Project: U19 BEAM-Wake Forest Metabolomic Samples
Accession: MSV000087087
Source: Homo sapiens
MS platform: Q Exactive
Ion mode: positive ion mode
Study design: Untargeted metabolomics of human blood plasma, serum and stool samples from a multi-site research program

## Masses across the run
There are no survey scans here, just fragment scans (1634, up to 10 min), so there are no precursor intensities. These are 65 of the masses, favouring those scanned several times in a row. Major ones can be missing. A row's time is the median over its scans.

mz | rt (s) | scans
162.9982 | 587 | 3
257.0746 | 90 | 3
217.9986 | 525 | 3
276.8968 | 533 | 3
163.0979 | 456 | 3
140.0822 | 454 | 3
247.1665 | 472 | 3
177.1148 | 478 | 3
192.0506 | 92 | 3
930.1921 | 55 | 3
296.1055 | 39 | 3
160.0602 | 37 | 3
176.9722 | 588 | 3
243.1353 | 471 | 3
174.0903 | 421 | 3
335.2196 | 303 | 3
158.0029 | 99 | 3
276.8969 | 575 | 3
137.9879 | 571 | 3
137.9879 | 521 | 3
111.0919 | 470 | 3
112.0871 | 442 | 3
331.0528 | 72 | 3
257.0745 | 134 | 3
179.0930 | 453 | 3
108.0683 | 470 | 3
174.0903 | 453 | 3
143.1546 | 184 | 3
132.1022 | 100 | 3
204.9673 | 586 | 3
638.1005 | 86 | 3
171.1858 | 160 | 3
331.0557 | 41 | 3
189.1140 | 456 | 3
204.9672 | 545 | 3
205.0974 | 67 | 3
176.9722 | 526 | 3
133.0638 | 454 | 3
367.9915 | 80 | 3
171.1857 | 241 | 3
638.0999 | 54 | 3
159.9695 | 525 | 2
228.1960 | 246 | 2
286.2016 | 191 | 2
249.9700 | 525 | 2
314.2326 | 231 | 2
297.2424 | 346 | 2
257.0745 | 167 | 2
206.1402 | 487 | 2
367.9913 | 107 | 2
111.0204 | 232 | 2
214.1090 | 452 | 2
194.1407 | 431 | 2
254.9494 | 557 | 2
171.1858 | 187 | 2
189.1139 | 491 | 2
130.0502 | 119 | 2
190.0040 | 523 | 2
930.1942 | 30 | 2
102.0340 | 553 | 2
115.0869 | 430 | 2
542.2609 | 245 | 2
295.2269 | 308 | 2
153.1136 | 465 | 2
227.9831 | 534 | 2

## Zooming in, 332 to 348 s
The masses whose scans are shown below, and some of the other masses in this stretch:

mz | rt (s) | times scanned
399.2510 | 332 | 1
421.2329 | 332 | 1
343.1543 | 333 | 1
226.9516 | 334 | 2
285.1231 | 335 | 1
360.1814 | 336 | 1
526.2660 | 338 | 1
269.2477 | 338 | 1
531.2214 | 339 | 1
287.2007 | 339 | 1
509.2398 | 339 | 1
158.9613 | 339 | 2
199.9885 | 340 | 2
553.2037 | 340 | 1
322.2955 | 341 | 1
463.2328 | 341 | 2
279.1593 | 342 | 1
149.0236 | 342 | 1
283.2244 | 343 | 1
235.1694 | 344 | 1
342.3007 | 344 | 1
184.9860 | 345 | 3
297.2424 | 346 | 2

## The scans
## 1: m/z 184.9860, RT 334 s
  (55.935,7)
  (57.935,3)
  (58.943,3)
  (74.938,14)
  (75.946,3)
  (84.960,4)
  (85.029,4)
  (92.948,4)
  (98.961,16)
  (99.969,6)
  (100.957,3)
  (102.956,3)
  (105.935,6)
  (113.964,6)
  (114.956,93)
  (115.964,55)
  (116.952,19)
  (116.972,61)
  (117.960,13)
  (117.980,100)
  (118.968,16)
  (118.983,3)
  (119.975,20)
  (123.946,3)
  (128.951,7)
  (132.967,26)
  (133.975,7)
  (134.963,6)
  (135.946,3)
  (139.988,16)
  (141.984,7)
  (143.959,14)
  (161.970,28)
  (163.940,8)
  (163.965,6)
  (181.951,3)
Likely inorganic or metal-containing ion.

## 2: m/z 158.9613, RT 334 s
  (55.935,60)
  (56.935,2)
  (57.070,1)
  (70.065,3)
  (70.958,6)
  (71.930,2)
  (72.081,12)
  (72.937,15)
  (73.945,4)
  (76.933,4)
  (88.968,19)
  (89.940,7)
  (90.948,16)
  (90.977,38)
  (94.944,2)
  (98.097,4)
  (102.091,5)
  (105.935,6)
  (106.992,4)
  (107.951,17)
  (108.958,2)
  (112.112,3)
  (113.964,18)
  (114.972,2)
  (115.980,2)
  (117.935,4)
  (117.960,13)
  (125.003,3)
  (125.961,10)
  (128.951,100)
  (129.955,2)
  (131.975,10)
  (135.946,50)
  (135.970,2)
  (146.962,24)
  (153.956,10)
Likely salt cluster ion.

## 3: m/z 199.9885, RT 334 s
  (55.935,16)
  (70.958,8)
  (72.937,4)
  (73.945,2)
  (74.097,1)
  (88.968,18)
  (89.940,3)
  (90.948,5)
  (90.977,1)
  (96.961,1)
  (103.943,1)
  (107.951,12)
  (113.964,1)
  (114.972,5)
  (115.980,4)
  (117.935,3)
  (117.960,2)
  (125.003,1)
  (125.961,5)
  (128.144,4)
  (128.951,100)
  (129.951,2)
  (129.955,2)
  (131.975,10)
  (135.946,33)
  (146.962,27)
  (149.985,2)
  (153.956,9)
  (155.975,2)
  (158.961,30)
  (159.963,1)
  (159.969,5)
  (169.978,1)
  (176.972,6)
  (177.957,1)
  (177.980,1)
Likely inorganic or metal-containing ion.

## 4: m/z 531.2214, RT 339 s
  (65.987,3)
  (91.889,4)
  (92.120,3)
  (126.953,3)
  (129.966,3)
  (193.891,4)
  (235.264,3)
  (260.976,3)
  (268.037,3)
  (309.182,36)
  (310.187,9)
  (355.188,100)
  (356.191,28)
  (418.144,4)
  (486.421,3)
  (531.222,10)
C26H36NaO10+; most likely C26H36O10 as [M+Na]+. No structure assigned. This scan alone may not settle the call.
Peaks: 309.182 C19H26NaO2+; 355.188 C20H28NaO4+; 531.222 precursor

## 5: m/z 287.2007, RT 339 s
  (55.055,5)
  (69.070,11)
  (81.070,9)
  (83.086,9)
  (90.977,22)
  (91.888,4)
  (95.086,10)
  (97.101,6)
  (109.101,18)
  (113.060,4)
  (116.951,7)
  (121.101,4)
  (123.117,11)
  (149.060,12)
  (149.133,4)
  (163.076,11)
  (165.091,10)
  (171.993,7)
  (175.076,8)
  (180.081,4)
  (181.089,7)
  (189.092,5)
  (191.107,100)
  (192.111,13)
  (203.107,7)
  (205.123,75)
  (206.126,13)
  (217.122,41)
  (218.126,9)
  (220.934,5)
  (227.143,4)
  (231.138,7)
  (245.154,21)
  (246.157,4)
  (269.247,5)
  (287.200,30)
Ion formula C19H27O2+; adduct and structure open.
Peaks: 55.055 C4H7+; 69.070 C5H9+; 81.070 C6H9+; 83.086 C6H11+; 95.086 C7H11+; 97.101 C7H13+; 109.101 C8H13+; 113.060 C6H9O2+; 121.101 C9H13+; 123.117 C9H15+; 149.060 C9H9O2+; 149.133 C11H17+; 163.076 C10H11O2+; 165.091 C10H13O2+; 175.076 C11H11O2+; 189.092 C12H13O2+; 191.107 C12H15O2+; 203.107 C13H15O2+; 205.123 C13H17O2+; 217.122 C14H17O2+; 227.143 C16H19O+; 231.138 C15H19O2+; 245.154 C16H21O2+; 287.200 precursor

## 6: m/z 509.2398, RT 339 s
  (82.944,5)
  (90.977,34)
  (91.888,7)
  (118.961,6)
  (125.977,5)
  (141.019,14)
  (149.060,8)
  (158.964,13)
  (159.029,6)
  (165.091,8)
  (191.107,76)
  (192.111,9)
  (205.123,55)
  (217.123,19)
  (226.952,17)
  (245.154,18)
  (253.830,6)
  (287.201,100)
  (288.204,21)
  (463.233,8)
Comes out with scan 4, and together they fit one molecule, C26H36O10, as [M+Na]+ there and [M+H]+ here. The ion is then C26H37O10+.
Peaks: 141.019 C6H5O4+; 149.060 C9H9O2+; 159.029 C6H7O5+; 165.091 C10H13O2+; 191.107 C12H15O2+; 205.123 C13H17O2+; 217.123 C14H17O2+; 245.154 C16H21O2+; 287.201 C19H27O2+; 463.233 C25H35O8+

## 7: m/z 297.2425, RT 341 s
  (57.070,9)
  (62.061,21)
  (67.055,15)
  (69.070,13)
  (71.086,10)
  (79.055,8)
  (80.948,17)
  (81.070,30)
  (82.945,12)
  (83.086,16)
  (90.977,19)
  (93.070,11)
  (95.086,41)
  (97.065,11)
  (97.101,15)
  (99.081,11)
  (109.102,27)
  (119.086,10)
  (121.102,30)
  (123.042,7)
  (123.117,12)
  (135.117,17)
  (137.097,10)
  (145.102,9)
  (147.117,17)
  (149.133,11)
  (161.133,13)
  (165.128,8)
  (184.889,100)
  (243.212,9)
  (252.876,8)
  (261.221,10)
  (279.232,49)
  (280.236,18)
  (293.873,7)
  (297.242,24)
Ion formula C18H33O3+; adduct and structure open.
Peaks: 57.070 C4H9+; 67.055 C5H7+; 69.070 C5H9+; 71.086 C5H11+; 79.055 C6H7+; 81.070 C6H9+; 83.086 C6H11+; 93.070 C7H9+; 95.086 C7H11+; 97.065 C6H9O+; 97.101 C7H13+; 99.081 C6H11O+; 109.102 C8H13+; 119.086 C9H11+; 121.102 C9H13+; 123.117 C9H15+; 135.117 C10H15+; 137.097 C9H13O+; 145.102 C11H13+; 147.117 C11H15+; 149.133 C11H17+; 161.133 C12H17+; 165.128 C11H17O+; 243.212 C18H27+; 261.221 C18H29O+; 279.232 C18H31O2+; 297.242 precursor

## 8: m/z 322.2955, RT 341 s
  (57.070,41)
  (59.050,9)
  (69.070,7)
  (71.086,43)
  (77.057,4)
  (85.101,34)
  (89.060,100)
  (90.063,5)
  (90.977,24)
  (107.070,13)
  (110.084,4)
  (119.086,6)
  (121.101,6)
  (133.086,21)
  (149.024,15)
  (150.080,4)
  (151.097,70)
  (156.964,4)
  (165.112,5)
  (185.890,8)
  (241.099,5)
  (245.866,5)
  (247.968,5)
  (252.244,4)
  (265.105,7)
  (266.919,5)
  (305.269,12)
Likely 2-[2-(2-undecoxyethoxy)ethoxy]ethanol, CCCCCCCCCCCOCCOCCOCCO or a close isomer (C17H36O4, [M+NH4]+).
Peaks: 57.070 C4H9+; 59.050 C3H7O+; 69.070 C5H9+; 71.086 C5H11+; 85.101 C6H13+; 107.070 C4H11O3+; 119.086 C9H11+; 121.101 C9H13+; 151.097 C6H15O4+; 165.112 C7H17O4+; 305.269 C17H37O4+

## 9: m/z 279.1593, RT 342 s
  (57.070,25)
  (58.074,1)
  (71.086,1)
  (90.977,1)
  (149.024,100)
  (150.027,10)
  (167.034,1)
Tentatively Dibutyl phthalate, CCCCOC(=O)c1ccccc1C(=O)OCCCC or a related isomer (C16H22O4, [M+H]+).
Peaks: 57.070 C4H9+; 149.024 C8H5O3+

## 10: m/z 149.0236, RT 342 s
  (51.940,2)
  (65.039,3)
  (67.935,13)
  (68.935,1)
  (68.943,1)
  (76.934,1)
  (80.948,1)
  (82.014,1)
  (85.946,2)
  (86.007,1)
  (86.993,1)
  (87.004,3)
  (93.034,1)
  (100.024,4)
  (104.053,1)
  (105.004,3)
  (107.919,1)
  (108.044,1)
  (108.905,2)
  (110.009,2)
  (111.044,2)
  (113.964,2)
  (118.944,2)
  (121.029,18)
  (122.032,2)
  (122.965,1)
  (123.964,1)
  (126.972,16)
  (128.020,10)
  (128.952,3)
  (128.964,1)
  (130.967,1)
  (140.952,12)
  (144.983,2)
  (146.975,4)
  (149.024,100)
Ion formula C8H5O3+; adduct and structure open. May be an in-source fragment.

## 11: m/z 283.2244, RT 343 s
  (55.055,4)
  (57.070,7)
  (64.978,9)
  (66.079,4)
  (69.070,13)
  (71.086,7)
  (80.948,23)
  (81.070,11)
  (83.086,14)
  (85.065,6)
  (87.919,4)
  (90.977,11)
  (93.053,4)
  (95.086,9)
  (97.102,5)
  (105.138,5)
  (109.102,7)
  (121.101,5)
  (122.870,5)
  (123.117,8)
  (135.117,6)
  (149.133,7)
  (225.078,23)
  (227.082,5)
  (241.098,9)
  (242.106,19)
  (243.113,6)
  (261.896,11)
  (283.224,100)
Ion formula C15H32NaO3+; adduct and structure open. Another ion of the same compound would help confirm this.

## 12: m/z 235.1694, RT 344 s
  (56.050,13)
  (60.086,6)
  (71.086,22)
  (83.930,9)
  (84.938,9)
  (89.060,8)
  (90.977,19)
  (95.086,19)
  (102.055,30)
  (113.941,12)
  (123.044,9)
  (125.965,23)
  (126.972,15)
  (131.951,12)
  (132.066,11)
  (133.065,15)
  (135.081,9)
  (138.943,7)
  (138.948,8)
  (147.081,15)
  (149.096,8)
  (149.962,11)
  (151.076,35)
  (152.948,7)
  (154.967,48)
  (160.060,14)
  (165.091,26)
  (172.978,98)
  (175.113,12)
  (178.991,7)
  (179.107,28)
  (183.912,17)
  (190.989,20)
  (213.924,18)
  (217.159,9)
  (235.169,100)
Best ion formula, uncertain: C15H23O2+. Much of the strong signal is not assigned to this ion.

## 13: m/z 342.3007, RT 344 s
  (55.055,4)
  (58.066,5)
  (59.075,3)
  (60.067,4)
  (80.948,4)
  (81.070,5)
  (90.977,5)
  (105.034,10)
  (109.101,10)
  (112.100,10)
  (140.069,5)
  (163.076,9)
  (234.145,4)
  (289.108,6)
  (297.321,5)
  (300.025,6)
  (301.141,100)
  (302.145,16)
Ion formula C20H40NO3+; adduct and structure open. This scan alone may not settle the call. Much of the strong signal is not assigned to this ion.

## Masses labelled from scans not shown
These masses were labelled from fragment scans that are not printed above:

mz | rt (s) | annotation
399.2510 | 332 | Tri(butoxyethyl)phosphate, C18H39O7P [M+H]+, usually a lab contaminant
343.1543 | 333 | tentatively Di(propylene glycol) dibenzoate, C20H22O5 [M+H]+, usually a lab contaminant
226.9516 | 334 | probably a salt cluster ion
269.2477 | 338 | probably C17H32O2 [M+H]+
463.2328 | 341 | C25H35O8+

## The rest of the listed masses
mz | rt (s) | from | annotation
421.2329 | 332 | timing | probably [M+Na]+ of the molecule that gives 399.2510 (Tri(butoxyethyl)phosphate), usually a lab contaminant
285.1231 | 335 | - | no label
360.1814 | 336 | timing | probably [M+NH4]+ of the molecule that gives 343.1543 (tentatively Di(propylene glycol) dibenzoate), usually a lab contaminant
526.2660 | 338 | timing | probably [M+NH4]+ of the molecule that gives 531.2214 (C26H36O10)
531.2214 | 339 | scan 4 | probably C26H36O10 [M+Na]+
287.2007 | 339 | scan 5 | C19H27O2+
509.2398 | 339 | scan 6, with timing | probably [M+H]+ of the molecule that gives 531.2214 (C26H36O10)
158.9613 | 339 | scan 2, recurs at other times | probably a salt cluster ion (perhaps background, or a peak's tail)
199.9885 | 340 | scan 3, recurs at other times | probably an inorganic or metal-containing ion (perhaps background, or a peak's tail)
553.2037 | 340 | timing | probably [M+2Na-H]+ of the molecule that gives 531.2214 (C26H36O10)
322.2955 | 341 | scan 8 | likely 2-[2-(2-undecoxyethoxy)ethoxy]ethanol or an isomer, C17H36O4 [M+NH4]+, usually a lab contaminant
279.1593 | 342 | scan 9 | tentatively Dibutyl phthalate or an isomer, C16H22O4 [M+H]+, usually a lab contaminant
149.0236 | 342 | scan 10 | probably C8H5O3+
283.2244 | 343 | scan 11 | probably C15H32NaO3+
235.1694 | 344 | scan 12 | tentatively C15H23O2+ (the spectrum may be mixed)
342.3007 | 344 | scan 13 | probably C20H40NO3+ (the spectrum may be mixed)
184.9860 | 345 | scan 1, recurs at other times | probably an inorganic or metal-containing ion (perhaps background, or a peak's tail)
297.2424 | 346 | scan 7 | C18H33O3+

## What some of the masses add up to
- At 332 s, 2 masses probably come from one molecule, Tri(butoxyethyl)phosphate (C18H39O7P), usually a lab contaminant: 399.2510 [M+H]+ and 421.2329 [M+Na]+.
- At 333 s, 2 masses probably come from one molecule, tentatively Di(propylene glycol) dibenzoate (C20H22O5), usually a lab contaminant: 343.1543 [M+H]+ and 360.1814 [M+NH4]+.
- At 339 s, 4 masses probably come from one molecule, C26H36O10: 531.2214 [M+Na]+, 509.2398 [M+H]+, 526.2660 [M+NH4]+ and 553.2037 [M+2Na-H]+.